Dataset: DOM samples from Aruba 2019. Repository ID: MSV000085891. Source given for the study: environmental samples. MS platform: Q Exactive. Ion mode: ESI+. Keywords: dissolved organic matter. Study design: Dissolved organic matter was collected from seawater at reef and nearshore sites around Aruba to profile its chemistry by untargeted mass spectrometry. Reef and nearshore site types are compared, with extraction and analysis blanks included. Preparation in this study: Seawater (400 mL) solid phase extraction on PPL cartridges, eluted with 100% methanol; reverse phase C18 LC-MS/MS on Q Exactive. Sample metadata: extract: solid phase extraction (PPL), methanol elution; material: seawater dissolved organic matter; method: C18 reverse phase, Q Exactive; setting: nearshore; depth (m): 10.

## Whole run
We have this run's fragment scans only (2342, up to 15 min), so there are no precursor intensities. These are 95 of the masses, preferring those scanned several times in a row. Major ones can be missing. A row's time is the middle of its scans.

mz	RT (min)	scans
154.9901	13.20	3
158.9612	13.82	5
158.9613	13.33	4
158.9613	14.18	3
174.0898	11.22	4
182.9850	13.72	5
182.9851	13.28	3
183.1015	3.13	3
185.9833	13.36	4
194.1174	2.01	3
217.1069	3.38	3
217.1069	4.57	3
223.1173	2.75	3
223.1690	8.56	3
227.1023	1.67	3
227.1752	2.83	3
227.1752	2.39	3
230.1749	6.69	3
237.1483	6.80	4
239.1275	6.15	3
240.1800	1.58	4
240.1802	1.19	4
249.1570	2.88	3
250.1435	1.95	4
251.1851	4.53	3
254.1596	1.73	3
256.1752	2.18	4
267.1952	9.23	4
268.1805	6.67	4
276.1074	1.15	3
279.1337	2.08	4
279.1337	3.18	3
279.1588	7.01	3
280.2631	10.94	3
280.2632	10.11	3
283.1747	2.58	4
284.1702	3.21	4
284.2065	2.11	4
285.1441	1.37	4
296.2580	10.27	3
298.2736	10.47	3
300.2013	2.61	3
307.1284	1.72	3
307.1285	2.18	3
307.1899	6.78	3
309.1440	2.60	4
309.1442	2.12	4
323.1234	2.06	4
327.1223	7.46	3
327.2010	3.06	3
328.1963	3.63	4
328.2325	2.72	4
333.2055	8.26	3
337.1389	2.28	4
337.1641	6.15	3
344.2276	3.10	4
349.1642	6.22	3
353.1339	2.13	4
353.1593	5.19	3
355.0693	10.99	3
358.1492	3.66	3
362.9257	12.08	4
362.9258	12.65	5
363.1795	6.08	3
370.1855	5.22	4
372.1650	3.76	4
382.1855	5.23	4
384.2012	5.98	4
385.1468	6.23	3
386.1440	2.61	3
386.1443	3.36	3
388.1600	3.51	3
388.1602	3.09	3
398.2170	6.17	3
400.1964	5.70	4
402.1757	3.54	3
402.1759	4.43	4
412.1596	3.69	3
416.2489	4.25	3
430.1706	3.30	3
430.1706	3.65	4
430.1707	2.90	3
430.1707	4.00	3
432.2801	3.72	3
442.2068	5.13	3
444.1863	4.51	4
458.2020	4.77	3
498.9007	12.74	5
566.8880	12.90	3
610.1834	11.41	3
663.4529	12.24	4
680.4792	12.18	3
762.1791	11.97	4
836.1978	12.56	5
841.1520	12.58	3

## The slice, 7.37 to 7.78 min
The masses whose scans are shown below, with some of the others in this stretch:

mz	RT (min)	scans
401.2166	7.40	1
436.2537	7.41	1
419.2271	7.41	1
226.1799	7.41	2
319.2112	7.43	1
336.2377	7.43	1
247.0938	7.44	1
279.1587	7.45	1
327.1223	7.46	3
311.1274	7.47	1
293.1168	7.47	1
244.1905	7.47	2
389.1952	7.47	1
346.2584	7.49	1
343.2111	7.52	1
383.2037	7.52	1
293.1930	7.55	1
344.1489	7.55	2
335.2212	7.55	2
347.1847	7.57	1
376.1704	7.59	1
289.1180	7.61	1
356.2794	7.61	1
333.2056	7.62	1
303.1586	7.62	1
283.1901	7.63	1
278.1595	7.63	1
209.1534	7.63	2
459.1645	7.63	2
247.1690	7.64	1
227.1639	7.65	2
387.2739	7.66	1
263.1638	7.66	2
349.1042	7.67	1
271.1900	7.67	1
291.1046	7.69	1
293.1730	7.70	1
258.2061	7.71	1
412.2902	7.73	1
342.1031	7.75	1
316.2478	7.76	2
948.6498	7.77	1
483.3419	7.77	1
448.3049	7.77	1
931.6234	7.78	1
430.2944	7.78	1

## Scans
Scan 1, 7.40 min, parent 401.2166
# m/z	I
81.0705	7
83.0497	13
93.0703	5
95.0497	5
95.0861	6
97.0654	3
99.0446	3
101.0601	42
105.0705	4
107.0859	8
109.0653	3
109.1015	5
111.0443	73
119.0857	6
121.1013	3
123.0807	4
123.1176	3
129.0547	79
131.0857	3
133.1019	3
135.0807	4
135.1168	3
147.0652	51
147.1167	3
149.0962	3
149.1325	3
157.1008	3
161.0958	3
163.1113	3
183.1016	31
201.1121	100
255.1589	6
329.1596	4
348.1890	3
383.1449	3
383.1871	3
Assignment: Composition C20H33O8+; not identified further.
Fragment ions: 255.1589 C14H23O4+ loss of C6H10O4; 201.1121 C10H17O4+; 183.1016 C10H15O3+; 147.0652 C6H11O4+; 129.0547 C6H9O3+; 123.0807 C8H11O+; 119.0857 C9H11+; 111.0443 C6H7O2+; 109.1015 C8H13+; 107.0859 C8H11+; 105.0705 C8H9+; 101.0601 C5H9O2+; 95.0861 C7H11+; 95.0497 C6H7O+; 93.0703 C7H9+; 83.0497 C5H7O+; 81.0705 C6H9+

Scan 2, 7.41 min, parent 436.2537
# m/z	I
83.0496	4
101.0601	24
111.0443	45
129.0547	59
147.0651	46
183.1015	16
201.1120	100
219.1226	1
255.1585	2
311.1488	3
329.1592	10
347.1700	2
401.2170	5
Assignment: [M+NH4]+ of C20H34O9, probably (AA-BD)2 linear, O=C(O)CCCCC(=O)OCCCCOC(=O)CCCCC(=O)OCCCCO.
Ranked candidates for C20H34O9 [M+NH4]+: (AA-BD)2 linear, O=C(O)CCCCC(=O)OCCCCOC(=O)CCCCC(=O)OCCCCO 0.82; other 0.18
Fragment ions: 401.2170 C20H33O8+ loss of H2O + NH3; 201.1120 C10H17O4+; 183.1015 C10H15O3+; 147.0651 C6H11O4+; 129.0547 C6H9O3+; 111.0443 C6H7O2+; 101.0601 C5H9O2+; 83.0496 C5H7O+

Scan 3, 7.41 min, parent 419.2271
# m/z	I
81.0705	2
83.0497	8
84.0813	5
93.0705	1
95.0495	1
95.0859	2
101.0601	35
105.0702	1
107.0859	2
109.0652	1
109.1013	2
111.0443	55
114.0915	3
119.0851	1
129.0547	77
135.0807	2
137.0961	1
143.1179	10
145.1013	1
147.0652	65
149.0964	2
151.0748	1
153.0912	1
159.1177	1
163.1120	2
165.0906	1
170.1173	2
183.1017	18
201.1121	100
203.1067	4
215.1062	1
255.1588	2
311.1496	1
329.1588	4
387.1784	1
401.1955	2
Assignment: Comes out with scan 2, and together they fit one molecule, C20H34O9, as [M+NH4]+ there and [M+H]+ here. C20H34O9, [M+H]+: (AA-BD)2 linear or an isomer (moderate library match). O=C(O)CCCCC(=O)OCCCCOC(=O)CCCCC(=O)OCCCCO.
Fragment ions: 329.1588 C16H25O7+ loss of C4H10O2; 255.1588 C14H23O4+ loss of C6H12O5; 201.1121 C10H17O4+; 183.1017 C10H15O3+; 147.0652 C6H11O4+; 129.0547 C6H9O3+; 111.0443 C6H7O2+; 101.0601 C5H9O2+; 83.0497 C5H7O+

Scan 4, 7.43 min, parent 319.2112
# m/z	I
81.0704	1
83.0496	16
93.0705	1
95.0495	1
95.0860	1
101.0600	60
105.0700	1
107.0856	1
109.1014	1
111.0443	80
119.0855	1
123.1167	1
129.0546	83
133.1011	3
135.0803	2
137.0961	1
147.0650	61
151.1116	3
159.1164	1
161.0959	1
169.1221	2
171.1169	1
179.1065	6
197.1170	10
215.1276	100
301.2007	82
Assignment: Likely formula C16H30O6 ([M+H]+, ion C16H31O6+).
Ranked candidates for C16H30O6 [M+H]+: bis(3-hydroxy-2,2-dimethylpropyl) hexanedioate, CC(C)(CO)COC(=O)CCCCC(=O)OCC(C)(C)CO 0.21; bis(5-hydroxypentyl) hexanedioate, O=C(CCCCC(=O)OCCCCCO)OCCCCCO 0.05; other 0.74
Fragment ions: 301.2007 C16H29O5+ loss of H2O; 215.1276 C11H19O4+ loss of C5H12O2; 147.0650 C6H11O4+ loss of C10H20O2; 129.0546 C6H9O3+ loss of C10H22O3; 111.0443 C6H7O2+; 101.0600 C5H9O2+; 83.0496 C5H7O+

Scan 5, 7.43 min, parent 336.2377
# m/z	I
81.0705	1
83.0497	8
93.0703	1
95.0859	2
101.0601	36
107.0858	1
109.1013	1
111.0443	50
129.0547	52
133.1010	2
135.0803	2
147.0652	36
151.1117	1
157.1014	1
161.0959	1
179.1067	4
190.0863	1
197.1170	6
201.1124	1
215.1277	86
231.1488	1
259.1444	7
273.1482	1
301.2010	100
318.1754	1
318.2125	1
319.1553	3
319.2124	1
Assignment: Appears at about the same time as scan 4, and the two masses fit one molecule, C16H30O6, as [M+H]+ there and [M+NH4]+ here. That would make the ion C16H34NO6+.
Ranked candidates for C16H30O6 [M+NH4]+: bis(5-hydroxypentyl) hexanedioate, O=C(CCCCC(=O)OCCCCCO)OCCCCCO 0.09; bis(3-hydroxy-2,2-dimethylpropyl) hexanedioate, CC(C)(CO)COC(=O)CCCCC(=O)OCC(C)(C)CO 0.07; bis(4-hydroxy-2-methylbutan-2-yl) hexanedioate, CC(C)(CCO)OC(=O)CCCCC(=O)OC(C)(C)CCO 0.03; other 0.81
Fragment ions: 301.2010 C16H29O5+ loss of H2O + NH3; 179.1067 C11H15O2+; 147.0652 C6H11O4+ loss of C10H23NO2; 129.0547 C6H9O3+; 111.0443 C6H7O2+; 101.0601 C5H9O2+; 83.0497 C5H7O+

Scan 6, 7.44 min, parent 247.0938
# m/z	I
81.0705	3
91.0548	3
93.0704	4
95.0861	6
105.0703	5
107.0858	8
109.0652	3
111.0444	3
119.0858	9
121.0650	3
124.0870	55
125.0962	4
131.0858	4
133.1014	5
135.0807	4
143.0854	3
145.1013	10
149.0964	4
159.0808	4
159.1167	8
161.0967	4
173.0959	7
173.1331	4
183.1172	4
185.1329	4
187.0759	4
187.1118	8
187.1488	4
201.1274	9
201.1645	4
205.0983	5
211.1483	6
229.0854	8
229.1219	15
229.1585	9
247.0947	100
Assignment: Likely formula C12H16O4 ([M+Na]+, ion C12H16NaO4+).

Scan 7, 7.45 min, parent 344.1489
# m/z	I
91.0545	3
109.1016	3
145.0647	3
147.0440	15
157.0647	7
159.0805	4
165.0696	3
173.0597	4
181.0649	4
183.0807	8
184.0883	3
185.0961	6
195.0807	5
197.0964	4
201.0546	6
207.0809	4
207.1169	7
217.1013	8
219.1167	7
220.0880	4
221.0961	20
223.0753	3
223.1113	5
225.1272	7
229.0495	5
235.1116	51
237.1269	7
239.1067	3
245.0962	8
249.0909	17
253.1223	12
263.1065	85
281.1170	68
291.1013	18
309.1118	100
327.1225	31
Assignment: Composition C19H22NO5+; not identified further.
Fragment ions: 327.1225 C19H19O5+ loss of NH3; 309.1118 C19H17O4+ loss of H2O + NH3; 291.1013 C19H15O3+ loss of 2 H2O + NH3; 281.1170 C18H17O3+ loss of CH5NO2; 263.1065 C18H15O2+; 253.1223 C17H17O2+ loss of C2H5NO3; 249.0909 C17H13O2+; 245.0962 C18H13O+; 237.1269 C17H17O+ loss of C2H5NO4; 235.1116 C17H15O+ loss of C2H7NO4; 229.0495 C13H9O4+ loss of C6H13NO; 225.1272 C16H17O+ loss of C3H5NO4; 223.1113 C16H15O+ loss of C3H7NO4; 221.0961 C16H13O+ loss of C3H9NO4; 219.1167 C17H15+ loss of C2H7NO5; 217.1013 C17H13+; 207.1169 C16H15+ loss of C3H7NO5; 207.0809 C15H11O+ loss of C4H11NO4; 201.0546 C12H9O3+ loss of C7H13NO2; 197.0964 C14H13O+ loss of C5H9NO4; 195.0807 C14H11O+ loss of C5H11NO4; 185.0961 C13H13O+ loss of C6H9NO4; 183.0807 C13H11O+ loss of C6H11NO4; 173.0597 C11H9O2+ loss of C8H13NO3; 157.0647 C11H9O+ loss of C8H13NO4; 147.0440 C9H7O2+ loss of C10H15NO3

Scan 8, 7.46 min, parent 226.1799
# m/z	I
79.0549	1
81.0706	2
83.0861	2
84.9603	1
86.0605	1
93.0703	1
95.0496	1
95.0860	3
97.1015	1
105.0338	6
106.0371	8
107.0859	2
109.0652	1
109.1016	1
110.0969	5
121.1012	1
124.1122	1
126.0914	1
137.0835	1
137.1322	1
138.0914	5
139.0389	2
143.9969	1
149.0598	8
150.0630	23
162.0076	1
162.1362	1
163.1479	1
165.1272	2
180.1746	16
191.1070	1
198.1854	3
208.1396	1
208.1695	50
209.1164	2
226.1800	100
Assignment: Composition C13H24NO2+; not identified further. This scan alone may not settle the call.
Fragment ions: 226.1800 precursor; 208.1695 C13H22NO+ loss of H2O; 198.1854 C12H24NO+ loss of CO; 180.1746 C12H22N+ loss of CH2O2; 165.1272 C11H17O+ loss of C2H7NO; 138.0914 C8H12NO+ loss of C5H12O; 110.0969 C7H12N+ loss of C6H12O2; 105.0338 C7H5O+; 95.0860 C7H11+ loss of C6H13NO2; 83.0861 C6H11+ loss of C7H13NO2; 81.0706 C6H9+ loss of C7H15NO2

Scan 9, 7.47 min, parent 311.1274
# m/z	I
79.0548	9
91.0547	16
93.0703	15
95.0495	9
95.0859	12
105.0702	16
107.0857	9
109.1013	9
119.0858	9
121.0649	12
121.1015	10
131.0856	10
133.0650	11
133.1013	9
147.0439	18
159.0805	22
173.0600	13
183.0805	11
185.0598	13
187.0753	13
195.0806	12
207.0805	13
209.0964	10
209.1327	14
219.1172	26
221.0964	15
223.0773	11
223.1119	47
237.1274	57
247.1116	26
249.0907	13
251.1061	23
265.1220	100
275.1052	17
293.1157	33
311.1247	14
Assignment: Composition C19H19O4+; not identified further.
Ranked candidates for C19H18O4 [M+H]+: Cc1cc(=O)cc2c3c1C1OC4C5OC(=O)C(CC2)(C4C)C3C15 0.36; CC1=C2C3=C(CCC45C(=O)OC6C(OC2C6C34)C5C)C2C(=O)C12 0.08; Cc1cc(=O)cc2c3c1C1OC4C(C)C(C2)C2C(=O)OC4C1C32 0.03; Cc1cc(=O)cc2c3c1C(=O)C1C4CC(C)C(CC2)(C(=O)O4)C31 (in silico) 0.03; other 0.50
Fragment ions: 311.1247 precursor; 265.1220 C18H17O2+ loss of CH2O2; 251.1061 C17H15O2+ loss of C2H4O2; 249.0907 C17H13O2+ loss of C2H6O2; 247.1116 C18H15O+ loss of CH2O2 + H2O; 237.1274 C17H17O+ loss of C2H2O3; 223.1119 C16H15O+ loss of C3H4O3; 221.0964 C16H13O+ loss of C3H6O3; 219.1172 C17H15+ loss of C2H4O4; 209.1327 C16H17+ loss of C3H2O4; 209.0964 C15H13O+ loss of C4H6O3; 207.0805 C15H11O+ loss of C4H8O3; 195.0806 C14H11O+ loss of C5H8O3; 187.0753 C12H11O2+ loss of C7H8O2; 185.0598 C12H9O2+ loss of C7H10O2; 183.0805 C13H11O+ loss of C6H8O3; 173.0600 C11H9O2+ loss of C8H10O2; 159.0805 C11H11O+ loss of C8H8O3; 147.0439 C9H7O2+ loss of C10H12O2; 133.1013 C10H13+ loss of C9H6O4; 133.0650 C9H9O+ loss of C10H10O3; 131.0856 C10H11+ loss of C9H8O4; 121.1015 C9H13+ loss of C10H6O4; 121.0649 C8H9O+ loss of C11H10O3; 119.0858 C9H11+ loss of C10H8O4; 109.1013 C8H13+; 107.0857 C8H11+; 105.0702 C8H9+; 95.0859 C7H11+; 95.0495 C6H7O+; 93.0703 C7H9+; 91.0547 C7H7+; 79.0548 C6H7+

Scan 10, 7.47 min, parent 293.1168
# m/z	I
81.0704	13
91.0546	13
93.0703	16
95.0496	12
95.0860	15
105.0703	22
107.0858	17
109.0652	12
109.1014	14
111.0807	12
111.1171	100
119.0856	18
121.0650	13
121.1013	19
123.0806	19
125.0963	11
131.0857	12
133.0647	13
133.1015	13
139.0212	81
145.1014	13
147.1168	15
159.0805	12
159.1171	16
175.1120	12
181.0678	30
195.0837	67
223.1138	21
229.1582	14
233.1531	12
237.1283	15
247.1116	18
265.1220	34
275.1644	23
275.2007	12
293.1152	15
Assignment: Ion formula probably C19H17O3+.

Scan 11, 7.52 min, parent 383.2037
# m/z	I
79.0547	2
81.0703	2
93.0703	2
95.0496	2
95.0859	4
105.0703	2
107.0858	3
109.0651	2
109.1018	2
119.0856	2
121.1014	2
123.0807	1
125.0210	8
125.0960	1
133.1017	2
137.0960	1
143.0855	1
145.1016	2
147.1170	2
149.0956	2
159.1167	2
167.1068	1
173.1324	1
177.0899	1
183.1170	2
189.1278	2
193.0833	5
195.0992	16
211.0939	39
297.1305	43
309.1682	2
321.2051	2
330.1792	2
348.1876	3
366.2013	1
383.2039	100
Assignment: By mass alone: 109.1018 C8H13+, 107.0858 C8H11+, 105.0703 C8H9+, 95.0859 C7H11+. Candidate ion formulas, none certain: C18H32NaO7+, score 0.32.

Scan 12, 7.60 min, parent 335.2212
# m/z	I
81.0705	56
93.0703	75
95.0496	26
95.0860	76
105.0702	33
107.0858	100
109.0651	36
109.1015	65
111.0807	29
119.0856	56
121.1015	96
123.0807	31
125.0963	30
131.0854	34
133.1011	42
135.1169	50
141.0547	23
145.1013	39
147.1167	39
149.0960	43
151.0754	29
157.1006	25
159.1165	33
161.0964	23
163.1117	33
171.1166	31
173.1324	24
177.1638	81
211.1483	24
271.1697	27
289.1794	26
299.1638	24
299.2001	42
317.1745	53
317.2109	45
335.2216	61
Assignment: Composition C20H31O4+; not identified further.
Fragment ions: 335.2216 precursor; 317.2109 C20H29O3+ loss of H2O; 299.2001 C20H27O2+ loss of 2 H2O; 289.1794 C18H25O3+ loss of C2H6O; 271.1697 C18H23O2+; 177.1638 C13H21+ loss of C7H10O4; 173.1324 C13H17+ loss of C7H14O4; 171.1166 C13H15+ loss of C7H16O4; 163.1117 C11H15O+ loss of C9H16O3; 161.0964 C11H13O+ loss of C9H18O3; 159.1165 C12H15+ loss of C8H16O4; 157.1006 C12H13+ loss of C8H18O4; 151.0754 C9H11O2+ loss of C11H20O2; 149.0960 C10H13O+ loss of C10H18O3; 147.1167 C11H15+ loss of C9H16O4; 145.1013 C11H13+ loss of C9H18O4; 141.0547 C7H9O3+ loss of C13H22O; 135.1169 C10H15+; 133.1011 C10H13+; 131.0854 C10H11+; 125.0963 C8H13O+; 123.0807 C8H11O+; 121.1015 C9H13+; 119.0856 C9H11+; 111.0807 C7H11O+; 109.1015 C8H13+; 109.0651 C7H9O+; 107.0858 C8H11+; 105.0702 C8H9+; 95.0860 C7H11+; 95.0496 C6H7O+; 93.0703 C7H9+; 81.0705 C6H9+

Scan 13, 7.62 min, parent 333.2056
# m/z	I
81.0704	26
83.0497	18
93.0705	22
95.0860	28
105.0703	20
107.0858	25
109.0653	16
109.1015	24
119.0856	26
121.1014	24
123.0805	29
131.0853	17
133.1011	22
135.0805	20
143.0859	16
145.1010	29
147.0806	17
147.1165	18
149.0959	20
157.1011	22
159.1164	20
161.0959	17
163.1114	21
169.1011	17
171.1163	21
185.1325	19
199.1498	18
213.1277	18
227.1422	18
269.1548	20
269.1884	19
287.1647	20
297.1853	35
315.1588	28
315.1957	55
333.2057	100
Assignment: Level 3: related to the [M+H-2H2O]+ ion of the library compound, CC1CCC2(CO)C(C(=O)O)=CCCC2C1(C)CCC(CO)CCO, with +O -H2 (+13.9793 Da). Ion formula C20H29O4+. Treat the relationship as a lead only.
Fragment ions: 333.2057 precursor; 315.1957 C20H27O3+ loss of H2O; 297.1853 C20H25O2+ loss of 2 H2O; 227.1422 C16H19O+ loss of C4H10O3; 213.1277 C15H17O+ loss of C5H12O3; 185.1325 C14H17+ loss of C6H12O4; 171.1163 C13H15+ loss of C7H14O4; 163.1114 C11H15O+ loss of C9H14O3; 161.0959 C11H13O+ loss of C9H16O3; 159.1164 C12H15+ loss of C8H14O4; 157.1011 C12H13+ loss of C8H16O4; 149.0959 C10H13O+ loss of C10H16O3; 147.1165 C11H15+ loss of C9H14O4; 147.0806 C10H11O+ loss of C10H18O3; 145.1010 C11H13+ loss of C9H16O4; 143.0859 C11H11+ loss of C9H18O4; 135.0805 C9H11O+ loss of C11H18O3; 133.1011 C10H13+; 131.0853 C10H11+; 123.0805 C8H11O+; 121.1014 C9H13+; 119.0856 C9H11+; 109.1015 C8H13+; 109.0653 C7H9O+; 107.0858 C8H11+; 105.0703 C8H9+; 95.0860 C7H11+; 93.0705 C7H9+; 83.0497 C5H7O+; 81.0704 C6H9+

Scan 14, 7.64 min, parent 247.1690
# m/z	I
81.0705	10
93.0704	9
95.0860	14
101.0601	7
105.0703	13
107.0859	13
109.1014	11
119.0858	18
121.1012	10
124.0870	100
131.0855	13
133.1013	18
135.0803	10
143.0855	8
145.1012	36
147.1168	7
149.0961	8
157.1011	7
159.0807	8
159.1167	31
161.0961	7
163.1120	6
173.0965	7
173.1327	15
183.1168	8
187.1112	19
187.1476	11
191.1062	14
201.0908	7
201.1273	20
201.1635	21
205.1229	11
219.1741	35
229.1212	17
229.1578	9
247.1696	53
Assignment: Composition C16H23O2+; not identified further.
Fragment ions: 247.1696 precursor; 219.1741 C15H23O+ loss of CO; 205.1229 C13H17O2+ loss of C3H6; 201.1635 C15H21+ loss of CH2O2; 201.1273 C14H17O+ loss of C2H6O; 191.1062 C12H15O2+ loss of C4H8; 187.1476 C14H19+ loss of C2H4O2; 187.1112 C13H15O+ loss of C3H8O; 183.1168 C14H15+; 173.1327 C13H17+ loss of C3H6O2; 173.0965 C12H13O+ loss of C4H10O; 163.1120 C11H15O+ loss of C5H8O; 161.0961 C11H13O+ loss of C5H10O; 159.1167 C12H15+ loss of C4H8O2; 159.0807 C11H11O+ loss of C5H12O; 157.1011 C12H13+ loss of C4H10O2; 149.0961 C10H13O+ loss of C6H10O; 147.1168 C11H15+ loss of C5H8O2; 145.1012 C11H13+ loss of C5H10O2; 143.0855 C11H11+ loss of C5H12O2; 135.0803 C9H11O+ loss of C7H12O; 133.1013 C10H13+ loss of C6H10O2; 131.0855 C10H11+ loss of C6H12O2; 121.1012 C9H13+ loss of C7H10O2; 119.0858 C9H11+ loss of C7H12O2; 109.1014 C8H13+ loss of C8H10O2; 107.0859 C8H11+ loss of C8H12O2; 105.0703 C8H9+ loss of C8H14O2; 101.0601 C5H9O2+ loss of C11H14; 95.0860 C7H11+ loss of C9H12O2; 93.0704 C7H9+ loss of C9H14O2; 81.0705 C6H9+ loss of C10H14O2

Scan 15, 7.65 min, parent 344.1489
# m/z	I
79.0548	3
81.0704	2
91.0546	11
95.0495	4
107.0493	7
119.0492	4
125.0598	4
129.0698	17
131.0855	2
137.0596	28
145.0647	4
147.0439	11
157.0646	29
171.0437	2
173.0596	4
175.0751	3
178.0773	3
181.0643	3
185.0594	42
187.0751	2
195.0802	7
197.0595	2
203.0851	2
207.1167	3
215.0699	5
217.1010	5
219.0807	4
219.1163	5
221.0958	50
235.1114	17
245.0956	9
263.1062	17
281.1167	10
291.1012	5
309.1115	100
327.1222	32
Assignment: Composition C19H22NO5+; not identified further.
Fragment ions: 327.1222 C19H19O5+ loss of NH3; 309.1115 C19H17O4+ loss of H2O + NH3; 291.1012 C19H15O3+ loss of 2 H2O + NH3; 281.1167 C18H17O3+ loss of CH5NO2; 263.1062 C18H15O2+; 245.0956 C18H13O+; 235.1114 C17H15O+ loss of C2H7NO4; 221.0958 C16H13O+ loss of C3H9NO4; 219.1163 C17H15+ loss of C2H7NO5; 219.0807 C16H11O+; 217.1010 C17H13+; 215.0699 C13H11O3+ loss of C6H11NO2; 195.0802 C14H11O+ loss of C5H11NO4; 185.0594 C12H9O2+ loss of C7H13NO3; 173.0596 C11H9O2+ loss of C8H13NO3; 157.0646 C11H9O+ loss of C8H13NO4; 147.0439 C9H7O2+ loss of C10H15NO3; 145.0647 C10H9O+ loss of C9H13NO4; 137.0596 C8H9O2+; 129.0698 C10H9+; 125.0598 C7H9O2+; 107.0493 C7H7O+; 91.0546 C7H7+

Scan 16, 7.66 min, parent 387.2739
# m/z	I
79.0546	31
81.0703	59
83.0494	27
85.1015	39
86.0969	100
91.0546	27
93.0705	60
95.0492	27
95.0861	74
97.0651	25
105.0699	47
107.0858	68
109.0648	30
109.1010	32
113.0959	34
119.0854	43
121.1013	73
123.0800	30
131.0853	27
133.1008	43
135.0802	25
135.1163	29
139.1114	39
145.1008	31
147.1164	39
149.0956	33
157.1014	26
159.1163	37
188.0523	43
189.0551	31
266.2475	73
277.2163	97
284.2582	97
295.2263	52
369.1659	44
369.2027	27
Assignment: By mass alone: 157.1014 C12H13+, 145.1008 C11H13+, 139.1114 C9H15O+, 135.0802 C9H11O+, 133.1008 C10H13+, 131.0853 C10H11+, 121.1013 C9H13+, 119.0854 C9H11+, 113.0959 C7H13O+, 109.1010 C8H13+, 109.0648 C7H9O+, 107.0858 C8H11+, 105.0699 C8H9+, 97.0651 C6H9O+, 95.0861 C7H11+, 95.0492 C6H7O+, 93.0705 C7H9+, 91.0546 C7H7+, 86.0969 C5H12N+, 85.1015 C6H13+, 83.0494 C5H7O+, 81.0703 C6H9+, 79.0546 C6H7+.

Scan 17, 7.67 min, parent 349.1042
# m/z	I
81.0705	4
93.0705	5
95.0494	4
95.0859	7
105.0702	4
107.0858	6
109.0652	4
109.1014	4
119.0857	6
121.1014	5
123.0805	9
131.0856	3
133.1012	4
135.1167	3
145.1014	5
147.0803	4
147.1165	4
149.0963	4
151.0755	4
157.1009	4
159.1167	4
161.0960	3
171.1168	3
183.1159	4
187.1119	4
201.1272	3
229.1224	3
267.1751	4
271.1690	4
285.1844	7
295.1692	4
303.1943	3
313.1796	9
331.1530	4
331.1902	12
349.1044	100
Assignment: Composition C19H18NaO5+; not identified further. Another ion of the same compound would help confirm this.
Fragment ions: 349.1044 precursor; 229.1224 C15H17O2+ loss of C4HNaO3; 187.1119 C13H15O+ loss of C6H3NaO4; 171.1168 C13H15+ loss of C6H3NaO5; 161.0960 C11H13O+ loss of C8H5NaO4; 159.1167 C12H15+ loss of C7H3NaO5; 157.1009 C12H13+ loss of C7H5NaO5; 151.0755 C9H11O2+ loss of C10H7NaO3; 149.0963 C10H13O+; 147.1165 C11H15+; 147.0803 C10H11O+; 145.1014 C11H13+; 133.1012 C10H13+; 131.0856 C10H11+; 123.0805 C8H11O+; 121.1014 C9H13+; 119.0857 C9H11+; 109.1014 C8H13+; 109.0652 C7H9O+; 107.0858 C8H11+; 105.0702 C8H9+; 95.0859 C7H11+; 95.0494 C6H7O+; 93.0705 C7H9+; 81.0705 C6H9+

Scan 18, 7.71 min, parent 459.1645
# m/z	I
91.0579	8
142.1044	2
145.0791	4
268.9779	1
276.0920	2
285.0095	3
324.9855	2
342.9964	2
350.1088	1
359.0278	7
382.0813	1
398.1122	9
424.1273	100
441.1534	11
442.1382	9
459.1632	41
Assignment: C26H24FN4OS+ fits the precursor's mass; [M+H]+ of C26H23FN4OS. Structure not assigned.
Fragment ions: 459.1632 precursor; 442.1382 C26H21FN3OS+ loss of NH3; 441.1534 C26H22FN4S+ loss of H2O; 424.1273 C26H19FN3S+ loss of H2O + NH3; 398.1122 C24H17FN3S+ loss of C2H7NO; 91.0579 C4H11S+

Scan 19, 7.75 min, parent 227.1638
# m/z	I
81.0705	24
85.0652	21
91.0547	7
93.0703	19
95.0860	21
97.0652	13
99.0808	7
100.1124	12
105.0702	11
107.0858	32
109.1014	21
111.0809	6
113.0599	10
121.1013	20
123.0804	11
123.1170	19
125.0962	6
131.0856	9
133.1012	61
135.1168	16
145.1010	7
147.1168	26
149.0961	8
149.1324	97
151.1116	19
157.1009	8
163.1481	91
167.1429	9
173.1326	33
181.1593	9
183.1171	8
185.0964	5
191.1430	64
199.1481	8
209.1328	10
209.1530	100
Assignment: Likely formula C13H22O3 ([M+H]+, ion C13H23O3+).
Ranked candidates for C13H22O3 [M+H]+: tridecane-2,7,12-trione, CC(=O)CCCCC(=O)CCCCC(C)=O 0.21; other 0.79
Fragment ions: 209.1530 C13H21O2+ loss of H2O; 191.1430 C13H19O+ loss of 2 H2O; 181.1593 C12H21O+ loss of CH2O2; 173.1326 C13H17+ loss of 3 H2O; 167.1429 C11H19O+ loss of C2H4O2; 163.1481 C12H19+ loss of CH2O2 + H2O; 157.1009 C12H13+; 151.1116 C10H15O+ loss of C3H8O2; 149.1324 C11H17+ loss of C2H6O3; 149.0961 C10H13O+; 147.1168 C11H15+; 145.1010 C11H13+; 135.1168 C10H15+ loss of C3H8O3; 133.1012 C10H13+; 131.0856 C10H11+; 125.0962 C8H13O+ loss of C5H10O2; 123.1170 C9H15+ loss of C4H8O3; 123.0804 C8H11O+ loss of C5H12O2; 121.1013 C9H13+ loss of C4H10O3; 113.0599 C6H9O2+ loss of C7H14O; 111.0809 C7H11O+ loss of C6H12O2; 109.1014 C8H13+ loss of C5H10O3; 107.0858 C8H11+ loss of C5H12O3; 105.0702 C8H9+; 99.0808 C6H11O+ loss of C7H12O2; 97.0652 C6H9O+ loss of C7H14O2; 95.0860 C7H11+ loss of C6H12O3; 93.0703 C7H9+ loss of C6H14O3; 91.0547 C7H7+; 85.0652 C5H9O+ loss of C8H14O2; 81.0705 C6H9+ loss of C7H14O3

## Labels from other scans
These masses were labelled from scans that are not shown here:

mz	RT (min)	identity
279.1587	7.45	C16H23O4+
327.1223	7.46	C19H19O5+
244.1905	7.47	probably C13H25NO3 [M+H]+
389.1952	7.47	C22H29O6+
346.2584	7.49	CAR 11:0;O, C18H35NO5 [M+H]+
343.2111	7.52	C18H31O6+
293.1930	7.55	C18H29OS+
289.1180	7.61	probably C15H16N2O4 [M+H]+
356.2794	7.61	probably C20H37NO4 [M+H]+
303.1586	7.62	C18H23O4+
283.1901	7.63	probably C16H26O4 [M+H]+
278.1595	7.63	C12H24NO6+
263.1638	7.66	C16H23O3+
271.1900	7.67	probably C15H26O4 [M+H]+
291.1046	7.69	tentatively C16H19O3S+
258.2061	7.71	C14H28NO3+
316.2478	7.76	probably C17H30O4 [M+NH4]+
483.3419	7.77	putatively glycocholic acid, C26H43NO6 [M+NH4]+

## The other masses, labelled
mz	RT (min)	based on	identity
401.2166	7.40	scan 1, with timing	probably [M+H-H2O]+ of the molecule that gives 436.2537 (likely (AA-BD)2 linear), usually a lab contaminant
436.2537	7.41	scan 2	likely (AA-BD)2 linear, C20H34O9 [M+NH4]+, usually a lab contaminant
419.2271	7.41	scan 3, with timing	probably [M+H]+ of the molecule that gives 436.2537 (likely (AA-BD)2 linear), usually a lab contaminant
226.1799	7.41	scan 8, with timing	probably [M+H-H2O]+ of the molecule that gives 244.1905 (C13H25NO3)
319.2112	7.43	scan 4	probably C16H30O6 [M+H]+
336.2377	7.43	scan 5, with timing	probably [M+NH4]+ of the molecule that gives 319.2112 (C16H30O6)
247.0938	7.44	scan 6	probably C12H16O4 [M+Na]+
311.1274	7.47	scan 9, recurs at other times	C19H19O4+ (perhaps background, or a peak's tail)
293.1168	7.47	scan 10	tentatively C19H17O3+
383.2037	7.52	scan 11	unassigned
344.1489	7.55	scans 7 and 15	C19H22NO5+
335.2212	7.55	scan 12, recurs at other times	C20H31O4+ (perhaps background, or a peak's tail)
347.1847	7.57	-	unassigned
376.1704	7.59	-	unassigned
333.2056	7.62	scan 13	C20H29O4+
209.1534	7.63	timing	probably [M+H-H2O]+ of the molecule that gives 227.1639 (C13H22O3)
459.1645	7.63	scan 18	probably C26H23FN4OS [M+H]+
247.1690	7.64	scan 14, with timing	probably [M+H-2H2O]+ of the molecule that gives 283.1901 (C16H26O4)
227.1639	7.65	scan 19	probably C13H22O3 [M+H]+
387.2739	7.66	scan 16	unassigned
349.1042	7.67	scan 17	probably C19H18NaO5+
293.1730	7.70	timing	probably [M+Na]+ of the molecule that gives 271.1900 (C15H26O4)
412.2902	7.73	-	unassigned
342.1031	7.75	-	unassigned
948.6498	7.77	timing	probably [2M+NH4]+ of the molecule that gives 483.3419 (putatively glycocholic acid)
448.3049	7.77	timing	probably [M+H-H2O]+ of the molecule that gives 483.3419 (putatively glycocholic acid)
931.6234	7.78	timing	probably [2M+H]+ of the molecule that gives 483.3419 (putatively glycocholic acid)
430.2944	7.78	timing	probably [M+H-2H2O]+ of the molecule that gives 483.3419 (putatively glycocholic acid)

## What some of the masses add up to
- At 7.41 min, 3 masses probably come from one molecule, likely (AA-BD)2 linear (C20H34O9), usually a lab contaminant: 436.2537 [M+NH4]+, 419.2271 [M+H]+ and 401.2166 [M+H-H2O]+.
- At 7.43 min, 2 masses probably come from one molecule, C16H30O6: 319.2112 [M+H]+ and 336.2377 [M+NH4]+.
- At 7.47 min, 2 masses probably come from one molecule, C13H25NO3: 244.1905 [M+H]+ and 226.1799 [M+H-H2O]+.
- At 7.63 min, 2 masses probably come from one molecule, C16H26O4: 283.1901 [M+H]+ and 247.1690 [M+H-2H2O]+.
- At 7.65 min, 2 masses probably come from one molecule, C13H22O3: 227.1639 [M+H]+ and 209.1534 [M+H-H2O]+.
- At 7.67 min, 2 masses probably come from one molecule, C15H26O4: 271.1900 [M+H]+ and 293.1730 [M+Na]+.
- At 7.77 min, 5 masses probably come from one molecule, putatively glycocholic acid (C26H43NO6): 483.3419 [M+NH4]+, 448.3049 [M+H-H2O]+, 430.2944 [M+H-2H2O]+, 931.6234 [2M+H]+ and 948.6498 [2M+NH4]+.